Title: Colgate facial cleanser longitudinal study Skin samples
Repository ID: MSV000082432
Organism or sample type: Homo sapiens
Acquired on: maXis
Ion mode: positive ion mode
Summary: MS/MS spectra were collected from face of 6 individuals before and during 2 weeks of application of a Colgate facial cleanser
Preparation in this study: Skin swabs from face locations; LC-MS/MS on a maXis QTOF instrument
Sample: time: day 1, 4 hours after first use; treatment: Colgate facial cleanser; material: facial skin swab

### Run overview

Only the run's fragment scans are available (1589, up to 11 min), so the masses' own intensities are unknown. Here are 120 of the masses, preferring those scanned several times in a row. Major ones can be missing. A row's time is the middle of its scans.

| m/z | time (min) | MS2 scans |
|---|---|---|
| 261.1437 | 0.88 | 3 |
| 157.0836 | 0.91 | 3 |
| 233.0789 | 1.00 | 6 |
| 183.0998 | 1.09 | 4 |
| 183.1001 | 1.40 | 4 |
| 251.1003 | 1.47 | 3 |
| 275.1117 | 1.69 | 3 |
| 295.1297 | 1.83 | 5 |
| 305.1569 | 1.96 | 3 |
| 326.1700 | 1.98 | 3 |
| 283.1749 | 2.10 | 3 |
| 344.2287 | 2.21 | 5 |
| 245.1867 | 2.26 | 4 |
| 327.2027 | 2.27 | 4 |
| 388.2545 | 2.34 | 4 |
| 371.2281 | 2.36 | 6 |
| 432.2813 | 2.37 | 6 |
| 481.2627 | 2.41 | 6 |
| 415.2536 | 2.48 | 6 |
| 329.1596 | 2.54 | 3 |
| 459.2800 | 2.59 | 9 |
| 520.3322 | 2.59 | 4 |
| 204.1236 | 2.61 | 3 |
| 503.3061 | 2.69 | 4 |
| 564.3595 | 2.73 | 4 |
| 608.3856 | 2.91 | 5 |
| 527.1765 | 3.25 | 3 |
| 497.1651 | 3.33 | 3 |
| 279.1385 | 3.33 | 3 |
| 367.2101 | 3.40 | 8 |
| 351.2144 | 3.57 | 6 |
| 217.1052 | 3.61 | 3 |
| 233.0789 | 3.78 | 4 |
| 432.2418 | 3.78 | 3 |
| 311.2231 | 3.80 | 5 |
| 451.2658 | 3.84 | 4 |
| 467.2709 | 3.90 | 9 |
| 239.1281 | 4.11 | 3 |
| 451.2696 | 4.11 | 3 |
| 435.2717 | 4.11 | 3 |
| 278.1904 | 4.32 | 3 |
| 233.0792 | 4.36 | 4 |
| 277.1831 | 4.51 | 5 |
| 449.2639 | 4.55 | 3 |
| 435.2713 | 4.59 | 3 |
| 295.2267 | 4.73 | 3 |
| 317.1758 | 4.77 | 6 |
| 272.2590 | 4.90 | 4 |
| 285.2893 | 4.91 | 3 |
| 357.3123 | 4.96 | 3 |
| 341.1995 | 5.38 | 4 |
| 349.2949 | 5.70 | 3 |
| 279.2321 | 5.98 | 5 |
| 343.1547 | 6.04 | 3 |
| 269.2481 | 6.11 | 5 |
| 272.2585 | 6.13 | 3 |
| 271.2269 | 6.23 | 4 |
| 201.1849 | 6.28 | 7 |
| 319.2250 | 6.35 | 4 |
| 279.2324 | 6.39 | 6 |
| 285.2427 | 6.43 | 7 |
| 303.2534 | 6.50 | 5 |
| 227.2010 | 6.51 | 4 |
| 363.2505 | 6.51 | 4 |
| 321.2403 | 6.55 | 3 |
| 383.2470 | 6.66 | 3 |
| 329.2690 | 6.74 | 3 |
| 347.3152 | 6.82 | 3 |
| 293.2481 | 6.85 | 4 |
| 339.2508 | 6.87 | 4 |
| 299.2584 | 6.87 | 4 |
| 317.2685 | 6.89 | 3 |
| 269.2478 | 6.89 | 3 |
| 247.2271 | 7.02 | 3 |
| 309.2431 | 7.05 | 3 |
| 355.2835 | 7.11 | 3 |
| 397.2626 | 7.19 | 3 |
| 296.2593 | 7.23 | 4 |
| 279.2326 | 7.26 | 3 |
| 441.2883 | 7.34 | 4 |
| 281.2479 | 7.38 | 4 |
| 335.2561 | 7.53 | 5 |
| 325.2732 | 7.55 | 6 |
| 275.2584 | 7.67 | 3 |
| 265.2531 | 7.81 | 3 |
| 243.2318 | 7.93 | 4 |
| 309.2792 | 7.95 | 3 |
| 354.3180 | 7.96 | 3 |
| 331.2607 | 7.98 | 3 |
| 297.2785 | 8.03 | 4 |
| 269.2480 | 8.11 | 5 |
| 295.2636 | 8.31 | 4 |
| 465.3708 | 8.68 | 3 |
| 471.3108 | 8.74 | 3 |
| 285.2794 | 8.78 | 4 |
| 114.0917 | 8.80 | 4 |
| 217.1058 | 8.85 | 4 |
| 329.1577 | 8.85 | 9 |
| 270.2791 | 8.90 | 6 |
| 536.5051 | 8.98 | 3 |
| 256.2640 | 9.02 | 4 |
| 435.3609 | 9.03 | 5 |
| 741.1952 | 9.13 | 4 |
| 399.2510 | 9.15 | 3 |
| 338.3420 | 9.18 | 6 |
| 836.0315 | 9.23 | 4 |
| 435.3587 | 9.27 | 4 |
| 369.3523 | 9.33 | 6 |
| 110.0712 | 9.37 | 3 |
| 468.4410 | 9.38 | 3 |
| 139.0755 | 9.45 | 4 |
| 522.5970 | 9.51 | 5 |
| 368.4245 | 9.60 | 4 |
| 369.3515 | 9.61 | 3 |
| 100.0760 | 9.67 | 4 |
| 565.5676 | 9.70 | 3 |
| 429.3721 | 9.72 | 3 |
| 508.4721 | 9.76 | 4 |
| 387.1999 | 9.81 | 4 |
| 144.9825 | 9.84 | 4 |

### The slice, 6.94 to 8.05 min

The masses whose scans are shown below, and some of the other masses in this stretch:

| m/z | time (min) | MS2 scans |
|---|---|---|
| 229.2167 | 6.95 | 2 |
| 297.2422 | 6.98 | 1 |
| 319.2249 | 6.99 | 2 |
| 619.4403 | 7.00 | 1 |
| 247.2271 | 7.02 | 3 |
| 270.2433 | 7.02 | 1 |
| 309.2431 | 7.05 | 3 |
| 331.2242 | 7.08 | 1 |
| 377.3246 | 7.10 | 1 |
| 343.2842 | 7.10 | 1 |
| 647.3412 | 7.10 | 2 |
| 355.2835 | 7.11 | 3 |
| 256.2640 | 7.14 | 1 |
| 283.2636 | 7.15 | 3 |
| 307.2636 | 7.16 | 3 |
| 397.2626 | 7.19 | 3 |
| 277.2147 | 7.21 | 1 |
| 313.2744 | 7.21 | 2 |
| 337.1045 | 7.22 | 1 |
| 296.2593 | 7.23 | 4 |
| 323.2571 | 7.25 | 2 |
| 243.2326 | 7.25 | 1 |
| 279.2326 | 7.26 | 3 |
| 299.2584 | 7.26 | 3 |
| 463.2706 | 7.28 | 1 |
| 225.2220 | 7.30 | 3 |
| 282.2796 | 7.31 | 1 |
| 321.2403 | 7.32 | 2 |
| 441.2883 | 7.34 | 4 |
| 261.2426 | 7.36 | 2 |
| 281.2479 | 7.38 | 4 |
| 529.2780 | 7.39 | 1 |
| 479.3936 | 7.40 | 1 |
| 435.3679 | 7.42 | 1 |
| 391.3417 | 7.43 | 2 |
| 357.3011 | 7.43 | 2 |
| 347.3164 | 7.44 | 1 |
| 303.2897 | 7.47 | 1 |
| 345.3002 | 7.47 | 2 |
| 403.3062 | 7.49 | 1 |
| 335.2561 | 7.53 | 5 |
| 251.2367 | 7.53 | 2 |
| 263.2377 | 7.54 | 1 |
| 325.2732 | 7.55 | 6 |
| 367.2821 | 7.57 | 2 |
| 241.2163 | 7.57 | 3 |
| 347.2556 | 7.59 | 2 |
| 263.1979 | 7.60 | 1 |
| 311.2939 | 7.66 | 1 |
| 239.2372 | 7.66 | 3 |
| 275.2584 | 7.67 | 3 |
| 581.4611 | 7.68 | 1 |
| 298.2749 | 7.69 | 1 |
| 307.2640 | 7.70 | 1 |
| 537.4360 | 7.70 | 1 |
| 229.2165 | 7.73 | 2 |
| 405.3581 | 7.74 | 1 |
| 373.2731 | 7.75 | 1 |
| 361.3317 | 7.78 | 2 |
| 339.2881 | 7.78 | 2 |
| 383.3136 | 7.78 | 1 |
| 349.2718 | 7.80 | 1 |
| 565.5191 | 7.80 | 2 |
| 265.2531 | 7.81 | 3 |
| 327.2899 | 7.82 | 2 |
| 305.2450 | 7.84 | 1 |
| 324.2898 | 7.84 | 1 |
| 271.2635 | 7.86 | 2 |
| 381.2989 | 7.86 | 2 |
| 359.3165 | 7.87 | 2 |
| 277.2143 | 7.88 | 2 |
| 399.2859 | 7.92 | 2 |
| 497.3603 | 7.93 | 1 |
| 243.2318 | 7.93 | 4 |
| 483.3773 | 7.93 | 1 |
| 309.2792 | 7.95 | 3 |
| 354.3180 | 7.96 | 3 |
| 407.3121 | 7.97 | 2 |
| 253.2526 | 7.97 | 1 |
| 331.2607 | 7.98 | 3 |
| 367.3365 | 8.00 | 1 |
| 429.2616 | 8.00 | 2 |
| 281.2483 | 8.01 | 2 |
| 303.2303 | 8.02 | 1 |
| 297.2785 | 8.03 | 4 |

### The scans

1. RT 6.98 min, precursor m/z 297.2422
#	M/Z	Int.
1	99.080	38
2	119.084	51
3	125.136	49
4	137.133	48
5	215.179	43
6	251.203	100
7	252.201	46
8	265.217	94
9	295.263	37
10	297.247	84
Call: Losses from the precursor: CH4O to 265.217. Small ions: 137.133 C10H17+. Formula: undetermined. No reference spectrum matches.

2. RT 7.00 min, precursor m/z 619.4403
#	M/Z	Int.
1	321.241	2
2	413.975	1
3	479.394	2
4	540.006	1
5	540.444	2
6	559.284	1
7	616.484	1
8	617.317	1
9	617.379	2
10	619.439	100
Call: Best ion formula, uncertain: C31H64NaO10+. Another ion of the same compound would help confirm this.

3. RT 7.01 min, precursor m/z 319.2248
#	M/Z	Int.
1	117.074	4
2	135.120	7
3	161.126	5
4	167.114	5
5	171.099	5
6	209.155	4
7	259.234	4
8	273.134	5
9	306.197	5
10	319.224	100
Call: Best ion formula, uncertain: C20H31O3+. This scan alone may not settle the call.

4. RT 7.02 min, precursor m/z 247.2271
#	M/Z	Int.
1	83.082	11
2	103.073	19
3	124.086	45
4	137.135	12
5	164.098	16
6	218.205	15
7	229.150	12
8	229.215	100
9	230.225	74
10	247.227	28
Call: Likely formula C14H30O3 ([M+H]+, ion C14H31O3+).
Structure candidates for C14H30O3 [M+H]+, most likely first: Hydroxycitronellal diethyl acetal, CCOC(CC(C)CCCC(C)(C)O)OCC 38% | 2,2,9,9-tetramethyldecane-3,5,7-triol, CC(C)(C)CC(O)CC(O)CC(O)C(C)(C)C 4% | 3-(1-hydroxyethyl)dodecane-2,6-diol, CCCCCCC(O)CCC(C(C)O)C(C)O 3% | not listed 55%

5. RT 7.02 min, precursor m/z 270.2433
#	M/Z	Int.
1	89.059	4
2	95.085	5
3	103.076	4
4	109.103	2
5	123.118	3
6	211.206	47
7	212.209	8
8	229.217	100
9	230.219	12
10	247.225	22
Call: Fragments: 229.217 C14H29O2+, 211.206 C14H27O+, 95.085 C7H11+. Best ion formula, uncertain: C16H32NO2+.

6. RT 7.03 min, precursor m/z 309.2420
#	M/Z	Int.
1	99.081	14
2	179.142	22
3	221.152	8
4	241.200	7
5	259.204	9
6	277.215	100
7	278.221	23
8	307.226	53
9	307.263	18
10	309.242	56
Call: Losses from the precursor: CH4O to 277.215. Fragment formulas: 277.215 C18H29O2+, 259.204 C18H27O+, 221.152 C14H21O2+, 179.142 C12H19O+, 99.081 C6H11O+. Likely formula C19H32O3 ([M+H]+, ion C19H33O3+).

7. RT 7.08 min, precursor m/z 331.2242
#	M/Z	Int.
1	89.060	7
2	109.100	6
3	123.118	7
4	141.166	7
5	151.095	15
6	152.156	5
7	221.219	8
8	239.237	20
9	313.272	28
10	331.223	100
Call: Appears at about the same time as scan 6, and the two masses fit one molecule, C19H32O3, as [M+H]+ there and [M+Na]+ here. So this ion is probably C19H32NaO3+.

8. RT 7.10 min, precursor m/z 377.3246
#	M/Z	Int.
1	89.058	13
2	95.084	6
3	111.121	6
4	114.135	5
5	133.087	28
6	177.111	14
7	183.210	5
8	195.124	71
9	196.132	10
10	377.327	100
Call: Likely formula C21H44O5 ([M+H]+, ion C21H45O5+). This scan alone may not settle the call.
Structure candidates for C21H44O5 [M+H]+, most likely first: 2-[2-[2-(2-tridecoxyethoxy)ethoxy]ethoxy]ethanol, CCCCCCCCCCCCCOCCOCCOCCOCCO 30% | 2-[2-[2-(2-tridecan-6-yloxyethoxy)ethoxy]ethoxy]ethanol, CCCCCCCC(CCCCC)OCCOCCOCCOCCO 7% | 2-[2-[2-(2-tridecan-7-yloxyethoxy)ethoxy]ethoxy]ethanol, CCCCCCC(CCCCCC)OCCOCCOCCOCCO 5% | 1-[2-[2-[2-(2-hexoxyethoxy)ethoxy]ethoxy]ethoxy]heptane, CCCCCCCOCCOCCOCCOCCOCCCCCC 5% | 2-[2-[2-(2-tridecan-5-yloxyethoxy)ethoxy]ethoxy]ethanol, CCCCCCCCC(CCCC)OCCOCCOCCOCCO 4% | not listed 49%

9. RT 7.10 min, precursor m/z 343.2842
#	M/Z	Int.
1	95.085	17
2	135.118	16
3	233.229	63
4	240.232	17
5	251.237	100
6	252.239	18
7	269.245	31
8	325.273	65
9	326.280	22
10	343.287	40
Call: Losses from the precursor: H2O to 325.273. Likely the lipid MG 17:1 (C20H38O4, [M+H]+). This scan alone may not settle the call.

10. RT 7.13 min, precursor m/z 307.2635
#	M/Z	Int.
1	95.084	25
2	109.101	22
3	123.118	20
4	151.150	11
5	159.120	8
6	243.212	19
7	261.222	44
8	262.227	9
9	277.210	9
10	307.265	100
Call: Losses from the precursor: C2H6O to 261.222. Peaks explained: 261.222 C18H29O+, 109.101 C8H13+, 95.084 C7H11+. Tentatively the lipid FA 18:3 ethyl ester (C20H34O2, [M+H]+).

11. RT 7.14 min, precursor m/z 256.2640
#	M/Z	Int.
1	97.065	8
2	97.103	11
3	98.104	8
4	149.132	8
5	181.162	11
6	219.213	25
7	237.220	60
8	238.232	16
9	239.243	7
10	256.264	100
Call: Best ion formula, uncertain: C16H34NO+. This scan alone may not settle the call. Much of the strong signal is not assigned to this ion.

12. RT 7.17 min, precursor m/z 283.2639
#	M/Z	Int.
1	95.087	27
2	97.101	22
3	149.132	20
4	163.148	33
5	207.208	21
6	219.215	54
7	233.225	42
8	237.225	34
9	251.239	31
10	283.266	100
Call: Losses from the precursor: CH4O to 251.239. Small ions: 97.101 C7H13+. Formula: undetermined. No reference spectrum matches.

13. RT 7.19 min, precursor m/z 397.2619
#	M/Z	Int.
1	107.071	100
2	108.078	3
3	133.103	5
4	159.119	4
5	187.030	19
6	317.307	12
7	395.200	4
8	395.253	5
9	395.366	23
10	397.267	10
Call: Losses from the precursor: SO3 to 317.307. Best ion formula, uncertain: C19H41O6S+. This scan alone may not settle the call.
Structure candidates for C19H40O6S [M+H]+, most likely first: CCCCCCCCCCCC(CCS(=O)(=O)O)COCCOCCO 27% | not listed 73%

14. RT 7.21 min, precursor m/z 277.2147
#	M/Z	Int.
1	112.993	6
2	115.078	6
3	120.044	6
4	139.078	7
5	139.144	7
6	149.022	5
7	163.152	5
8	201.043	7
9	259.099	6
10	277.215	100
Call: Best ion formula, uncertain: C18H29O2+. This scan alone may not settle the call.

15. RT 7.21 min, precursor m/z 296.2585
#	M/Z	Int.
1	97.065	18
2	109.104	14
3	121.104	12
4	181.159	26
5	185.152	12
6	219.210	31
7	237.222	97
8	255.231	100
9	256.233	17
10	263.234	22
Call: Best ion formula, uncertain: C18H34NO2+. This scan alone may not settle the call.

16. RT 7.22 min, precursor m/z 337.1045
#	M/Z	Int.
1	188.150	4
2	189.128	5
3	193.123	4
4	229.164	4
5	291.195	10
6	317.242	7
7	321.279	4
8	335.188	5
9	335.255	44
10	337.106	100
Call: Best ion formula, uncertain: C18H18NaO5+. Another ion of the same compound would help confirm this.

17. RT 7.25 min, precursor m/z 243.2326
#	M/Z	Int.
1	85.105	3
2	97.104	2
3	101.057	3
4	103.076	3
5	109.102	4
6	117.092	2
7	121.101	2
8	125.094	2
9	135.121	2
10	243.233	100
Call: Assigned product ions: 121.101 C9H13+, 117.092 C6H13O2+, 109.102 C8H13+, 103.076 C5H11O2+. Best ion formula, uncertain: C15H31O2+.

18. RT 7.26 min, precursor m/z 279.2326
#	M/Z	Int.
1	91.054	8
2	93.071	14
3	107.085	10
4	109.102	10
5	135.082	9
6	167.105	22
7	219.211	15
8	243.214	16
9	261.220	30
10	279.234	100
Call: Losses from the precursor: C2H4O2 to 219.211. The ion is C18H31O2+. This scan alone may not settle the call.

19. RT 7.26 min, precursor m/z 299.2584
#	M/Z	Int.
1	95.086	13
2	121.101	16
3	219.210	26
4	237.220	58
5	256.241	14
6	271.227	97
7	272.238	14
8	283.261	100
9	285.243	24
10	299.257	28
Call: Losses from the precursor: C2H4 to 271.227. Assigned ions: 285.243 C17H33O3+, 271.227 C16H31O3+, 237.220 C16H29O+, 219.210 C16H27+. The ion is C18H35O3+.

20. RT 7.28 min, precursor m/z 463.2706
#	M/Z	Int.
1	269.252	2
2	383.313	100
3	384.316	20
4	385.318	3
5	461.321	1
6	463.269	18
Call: Losses from the precursor: SO3 to 383.313. [M+Na]+ of C21H44O7S; probably 2-[2-(2-pentadecoxyethoxy)ethoxy]ethyl hydrogen sulfate, CCCCCCCCCCCCCCCOCCOCCOCCOS(=O)(=O)O or a near isomer.

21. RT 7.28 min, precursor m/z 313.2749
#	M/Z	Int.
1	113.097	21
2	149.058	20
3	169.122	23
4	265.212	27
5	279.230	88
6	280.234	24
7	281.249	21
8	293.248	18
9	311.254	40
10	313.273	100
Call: Losses from the precursor: CH4O to 281.249. Best ion formula, uncertain: C19H37O3+. This scan alone may not settle the call.

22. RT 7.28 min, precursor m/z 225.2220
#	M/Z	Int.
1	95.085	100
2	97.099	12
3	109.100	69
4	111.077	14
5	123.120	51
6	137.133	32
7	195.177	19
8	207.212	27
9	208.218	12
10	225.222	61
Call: Losses from the precursor: H2O to 207.212. The ion is C15H29O+. This scan alone may not settle the call.

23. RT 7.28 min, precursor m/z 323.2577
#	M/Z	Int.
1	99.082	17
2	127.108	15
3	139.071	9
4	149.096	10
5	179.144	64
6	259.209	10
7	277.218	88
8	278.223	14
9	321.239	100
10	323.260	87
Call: Best ion formula, uncertain: C20H35O3+. This scan alone may not settle the call.

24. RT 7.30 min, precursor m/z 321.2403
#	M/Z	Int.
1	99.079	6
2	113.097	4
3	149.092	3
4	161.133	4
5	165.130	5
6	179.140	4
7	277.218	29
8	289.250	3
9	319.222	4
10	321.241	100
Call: The ion is C18H34NaO3+. Another ion of the same compound would help confirm this.

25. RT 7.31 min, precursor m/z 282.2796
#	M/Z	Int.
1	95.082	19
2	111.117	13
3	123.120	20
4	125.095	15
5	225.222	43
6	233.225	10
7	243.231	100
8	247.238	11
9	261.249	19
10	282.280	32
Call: The ion is C18H36NO+. This scan alone may not settle the call. Much of the strong signal is not assigned to this ion.

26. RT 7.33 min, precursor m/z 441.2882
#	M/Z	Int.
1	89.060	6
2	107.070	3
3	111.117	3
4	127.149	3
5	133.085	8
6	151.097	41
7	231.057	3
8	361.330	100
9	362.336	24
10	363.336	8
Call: Appears at about the same time as scan 20, and the two masses fit one molecule, C21H44O7S, as [M+Na]+ there and [M+H]+ here. Losses from the precursor: SO3 to 361.330. Peaks explained: 361.330 C21H45O4+, 151.097 C6H15O4+, 133.085 C6H13O3+, 89.060 C4H9O2+. Tentatively 2-[2-(2-pentadecoxyethoxy)ethoxy]ethyl hydrogen sulfate, CCCCCCCCCCCCCCCOCCOCCOCCOS(=O)(=O)O or a related isomer (C21H44O7S, [M+H]+).

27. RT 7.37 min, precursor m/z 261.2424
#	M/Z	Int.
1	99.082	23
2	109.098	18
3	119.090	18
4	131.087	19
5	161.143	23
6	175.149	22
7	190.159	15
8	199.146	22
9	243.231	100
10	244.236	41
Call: Losses from the precursor: H2O to 243.231. Best ion formula, uncertain: C15H33O3+.

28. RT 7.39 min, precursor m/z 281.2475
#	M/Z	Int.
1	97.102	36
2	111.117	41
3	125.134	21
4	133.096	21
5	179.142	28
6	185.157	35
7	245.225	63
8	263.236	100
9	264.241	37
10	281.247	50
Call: Losses from the precursor: H2O to 263.236, 2 H2O to 245.225. Fragments: 263.236 C18H31O+, 245.225 C18H29+. Tentatively the lipid FA 18:2 (C18H32O2, [M+H]+).

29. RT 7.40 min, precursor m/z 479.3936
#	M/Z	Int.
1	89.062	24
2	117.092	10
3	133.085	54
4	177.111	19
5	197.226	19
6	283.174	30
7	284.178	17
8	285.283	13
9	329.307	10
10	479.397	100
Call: Assigned product ions: 283.174 C12H27O7+, 197.226 C14H29+, 117.092 C6H13O2+. Best ion formula, uncertain: C26H55O7+.
Structure candidates for C26H54O7 [M+H]+, most likely first: 3,6,9,12,15,18-Hexaoxadotriacontan-1-ol, CCCCCCCCCCCCCCOCCOCCOCCOCCOCCOCCO 38% | CCCCCCCCCCCCCCC(O)COCCOCCOCCOCCOCCO 9% | CC(C)(C)OCCCCCCCCCCCCOCCOCCOCCOCCOCCO 6% | CCCCCCCCCCOCCOCCOCCOCCOCCOCCCCCCO 6% | CCCCCCCCOCCOCCOCCOCCOCCOCCOCCCCCC 4% | not listed 37%

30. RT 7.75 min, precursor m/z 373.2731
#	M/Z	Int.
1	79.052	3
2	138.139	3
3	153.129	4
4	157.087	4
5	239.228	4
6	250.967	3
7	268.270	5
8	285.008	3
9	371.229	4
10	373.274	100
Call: Best ion formula, uncertain: C24H37O3+.

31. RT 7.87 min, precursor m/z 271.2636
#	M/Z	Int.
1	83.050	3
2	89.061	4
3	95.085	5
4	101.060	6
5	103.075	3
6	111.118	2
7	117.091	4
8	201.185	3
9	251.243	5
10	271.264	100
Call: Assigned product ions: 101.060 C5H9O2+, 95.085 C7H11+. Best ion formula, uncertain: C17H35O2+.

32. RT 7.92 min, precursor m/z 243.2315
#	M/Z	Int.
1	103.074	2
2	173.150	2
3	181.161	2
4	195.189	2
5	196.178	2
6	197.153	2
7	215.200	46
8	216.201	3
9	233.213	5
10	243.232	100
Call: Losses from the precursor: C2H4 to 215.200. Likely formula C15H30O2 ([M+H]+, ion C15H31O2+). Likely class: Fatty Acyls. This scan alone may not settle the call.
Structure candidates for C15H30O2 [M+H]+, most likely first: Methyl tetradecanoate, CCCCCCCCCCCCCC(=O)OC 19% | Ethyl tridecanoate, CCCCCCCCCCCCC(=O)OCC 7% | propionyl dodecanoate, CCCCCCCCCCCC(=O)OCCC 3% | not listed 71%

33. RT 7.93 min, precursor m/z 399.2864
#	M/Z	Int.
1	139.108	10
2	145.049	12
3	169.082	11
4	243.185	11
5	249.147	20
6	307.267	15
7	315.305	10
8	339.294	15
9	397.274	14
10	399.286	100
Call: Best ion formula, uncertain: C24H40NaO3+. Another ion of the same compound would help confirm this.

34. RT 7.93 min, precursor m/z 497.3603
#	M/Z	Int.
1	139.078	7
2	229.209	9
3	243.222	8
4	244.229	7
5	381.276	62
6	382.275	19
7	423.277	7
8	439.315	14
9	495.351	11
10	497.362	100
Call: Likely formula C30H50O4 ([M+Na]+, ion C30H50NaO4+). This scan alone may not settle the call.

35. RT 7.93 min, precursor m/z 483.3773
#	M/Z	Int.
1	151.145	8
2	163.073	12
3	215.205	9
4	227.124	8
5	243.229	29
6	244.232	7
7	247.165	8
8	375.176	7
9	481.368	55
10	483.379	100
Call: Best ion formula, uncertain: C30H52NaO3+. This scan alone may not settle the call.

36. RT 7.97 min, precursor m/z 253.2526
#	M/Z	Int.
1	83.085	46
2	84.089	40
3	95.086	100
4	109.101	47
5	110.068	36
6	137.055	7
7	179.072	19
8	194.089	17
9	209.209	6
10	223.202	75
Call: Fragment formulas: 109.101 C8H13+, 95.086 C7H11+, 83.085 C6H11+. Best ion formula, uncertain: C17H33O+.
Structure candidates for C17H32O [M+H]+, most likely first: 9-Cycloheptadecen-1-ol, OC1CCCCCCCC=CCCCCCCC1 26% | 15-Methylhexadec-10-en-2-one, CC(=O)CCCCCCCC=CCCCC(C)C 6% | 2,6,8,12-Tetramethyl-2,4-tridecadien-1-ol, CC(=CC=CC(C)CC(C)CCCC(C)C)CO 6% | 4-(4-pentylcyclohexyl)cyclohexan-1-ol, CCCCCC1CCC(C2CCC(O)CC2)CC1 4% | not listed 58%

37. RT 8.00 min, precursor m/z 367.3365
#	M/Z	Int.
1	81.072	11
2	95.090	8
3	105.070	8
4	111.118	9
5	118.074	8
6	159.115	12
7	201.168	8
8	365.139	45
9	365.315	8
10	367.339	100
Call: Small ions: 111.118 C8H15+, 105.070 C8H9+. Formula: undetermined. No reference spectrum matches.

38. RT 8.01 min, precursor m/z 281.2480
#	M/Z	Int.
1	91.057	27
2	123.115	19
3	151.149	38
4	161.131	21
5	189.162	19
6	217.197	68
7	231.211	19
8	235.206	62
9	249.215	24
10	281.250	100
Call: Losses from the precursor: C2H6O to 235.206. Formula: undetermined. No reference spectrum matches.

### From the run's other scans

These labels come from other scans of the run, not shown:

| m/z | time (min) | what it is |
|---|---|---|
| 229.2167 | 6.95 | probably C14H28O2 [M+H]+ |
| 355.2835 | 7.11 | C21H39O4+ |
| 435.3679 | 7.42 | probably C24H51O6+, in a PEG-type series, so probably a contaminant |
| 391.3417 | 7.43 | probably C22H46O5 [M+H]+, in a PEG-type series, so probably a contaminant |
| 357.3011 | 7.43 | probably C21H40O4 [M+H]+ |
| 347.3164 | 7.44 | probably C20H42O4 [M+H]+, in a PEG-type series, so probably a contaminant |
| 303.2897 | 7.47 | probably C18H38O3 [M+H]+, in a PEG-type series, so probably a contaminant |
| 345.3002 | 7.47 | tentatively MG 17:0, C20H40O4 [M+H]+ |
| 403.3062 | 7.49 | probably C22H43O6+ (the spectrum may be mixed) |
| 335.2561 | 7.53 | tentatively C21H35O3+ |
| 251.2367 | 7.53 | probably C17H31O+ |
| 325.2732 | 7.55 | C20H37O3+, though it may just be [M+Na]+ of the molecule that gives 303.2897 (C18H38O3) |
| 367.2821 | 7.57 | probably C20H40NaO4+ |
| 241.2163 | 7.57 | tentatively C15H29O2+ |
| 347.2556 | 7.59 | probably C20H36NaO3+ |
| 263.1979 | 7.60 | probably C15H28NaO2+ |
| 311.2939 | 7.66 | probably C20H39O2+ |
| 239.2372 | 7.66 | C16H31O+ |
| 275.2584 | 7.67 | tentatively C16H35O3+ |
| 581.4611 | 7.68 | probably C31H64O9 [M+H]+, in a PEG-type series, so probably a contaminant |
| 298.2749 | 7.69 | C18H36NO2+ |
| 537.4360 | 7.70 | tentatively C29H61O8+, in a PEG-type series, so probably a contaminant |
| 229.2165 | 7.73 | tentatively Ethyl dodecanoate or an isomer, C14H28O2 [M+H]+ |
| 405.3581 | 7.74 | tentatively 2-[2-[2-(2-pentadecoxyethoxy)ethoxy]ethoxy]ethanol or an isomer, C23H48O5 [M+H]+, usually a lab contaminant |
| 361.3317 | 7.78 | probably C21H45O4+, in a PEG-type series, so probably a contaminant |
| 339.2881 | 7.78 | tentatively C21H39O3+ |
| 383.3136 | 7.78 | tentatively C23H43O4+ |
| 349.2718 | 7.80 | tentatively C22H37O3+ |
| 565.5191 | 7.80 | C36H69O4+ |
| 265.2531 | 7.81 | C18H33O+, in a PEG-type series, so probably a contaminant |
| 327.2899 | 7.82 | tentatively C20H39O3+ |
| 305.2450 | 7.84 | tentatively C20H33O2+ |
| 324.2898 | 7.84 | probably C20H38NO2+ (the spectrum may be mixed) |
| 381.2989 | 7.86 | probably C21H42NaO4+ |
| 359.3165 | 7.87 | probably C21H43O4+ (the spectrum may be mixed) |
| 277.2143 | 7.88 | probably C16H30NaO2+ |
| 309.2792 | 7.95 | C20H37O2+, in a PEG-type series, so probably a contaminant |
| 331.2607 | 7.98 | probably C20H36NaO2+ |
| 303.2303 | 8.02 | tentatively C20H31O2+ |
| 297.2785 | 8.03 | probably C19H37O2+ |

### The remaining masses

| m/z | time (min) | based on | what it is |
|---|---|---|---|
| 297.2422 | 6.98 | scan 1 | unlabelled |
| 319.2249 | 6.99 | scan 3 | tentatively C20H31O3+ |
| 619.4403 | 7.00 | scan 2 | tentatively C31H64NaO10+ |
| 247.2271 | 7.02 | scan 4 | probably C14H30O3 [M+H]+ |
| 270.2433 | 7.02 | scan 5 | tentatively C16H32NO2+ |
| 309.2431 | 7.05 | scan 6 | probably C19H32O3 [M+H]+ |
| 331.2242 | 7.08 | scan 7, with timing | probably [M+Na]+ of the molecule that gives 309.2431 (C19H32O3) |
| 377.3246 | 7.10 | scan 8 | probably C21H44O5 [M+H]+ |
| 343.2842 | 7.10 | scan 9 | likely MG 17:1, C20H38O4 [M+H]+ |
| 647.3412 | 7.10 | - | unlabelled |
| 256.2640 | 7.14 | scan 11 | tentatively C16H34NO+ (the spectrum may be mixed) |
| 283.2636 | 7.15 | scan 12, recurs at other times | unlabelled (perhaps background, or a peak's tail) |
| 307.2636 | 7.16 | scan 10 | tentatively FA 18:3 ethyl ester, C20H34O2 [M+H]+ |
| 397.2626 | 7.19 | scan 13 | tentatively C19H41O6S+ |
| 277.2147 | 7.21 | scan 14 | tentatively C18H29O2+ |
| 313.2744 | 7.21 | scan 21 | tentatively C19H37O3+ |
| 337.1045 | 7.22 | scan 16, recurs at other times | tentatively C18H18NaO5+ (perhaps background, or a peak's tail) |
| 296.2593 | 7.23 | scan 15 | tentatively C18H34NO2+ |
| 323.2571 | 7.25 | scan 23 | tentatively C20H35O3+ |
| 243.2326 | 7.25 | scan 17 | tentatively C15H31O2+ |
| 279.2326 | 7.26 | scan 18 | probably C18H31O2+ |
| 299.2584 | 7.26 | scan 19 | C18H35O3+ |
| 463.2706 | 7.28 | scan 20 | likely 2-[2-(2-pentadecoxyethoxy)ethoxy]ethyl hydrogen sulfate or an isomer, C21H44O7S [M+Na]+, usually a lab contaminant |
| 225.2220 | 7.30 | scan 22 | probably C15H29O+ |
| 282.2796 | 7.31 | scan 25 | probably C18H36NO+ (the spectrum may be mixed) |
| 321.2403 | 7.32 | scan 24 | probably C18H34NaO3+ |
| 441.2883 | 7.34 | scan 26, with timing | probably [M+H]+ of the molecule that gives 463.2706 (C21H44O7S), usually a lab contaminant |
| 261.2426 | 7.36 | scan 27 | tentatively C15H33O3+ |
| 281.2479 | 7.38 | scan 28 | tentatively FA 18:2, C18H32O2 [M+H]+ |
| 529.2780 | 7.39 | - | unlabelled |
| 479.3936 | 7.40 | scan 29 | tentatively C26H55O7+, in a PEG-type series, so probably a contaminant |
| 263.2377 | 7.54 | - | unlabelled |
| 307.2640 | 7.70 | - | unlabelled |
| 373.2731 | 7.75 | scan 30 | tentatively C24H37O3+ |
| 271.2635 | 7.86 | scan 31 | tentatively C17H35O2+ |
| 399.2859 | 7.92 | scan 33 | tentatively C24H40NaO3+ |
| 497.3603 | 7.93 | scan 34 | probably C30H50O4 [M+Na]+ |
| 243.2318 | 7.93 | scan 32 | probably C15H30O2 [M+H]+ |
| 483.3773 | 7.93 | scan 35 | tentatively C30H52NaO3+ |
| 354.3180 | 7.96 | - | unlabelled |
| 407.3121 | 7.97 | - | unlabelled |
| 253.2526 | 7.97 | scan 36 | tentatively C17H33O+ |
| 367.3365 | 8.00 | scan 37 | unlabelled |
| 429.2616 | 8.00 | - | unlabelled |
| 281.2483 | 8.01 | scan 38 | unlabelled |

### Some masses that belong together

- At 7.05 min, 2 masses probably come from one molecule, C19H32O3: 309.2431 [M+H]+ and 331.2242 [M+Na]+.
- At 7.28 min, 2 masses probably come from one molecule, likely 2-[2-(2-pentadecoxyethoxy)ethoxy]ethyl hydrogen sulfate or an isomer (C21H44O7S), usually a lab contaminant: 463.2706 [M+Na]+ and 441.2883 [M+H]+.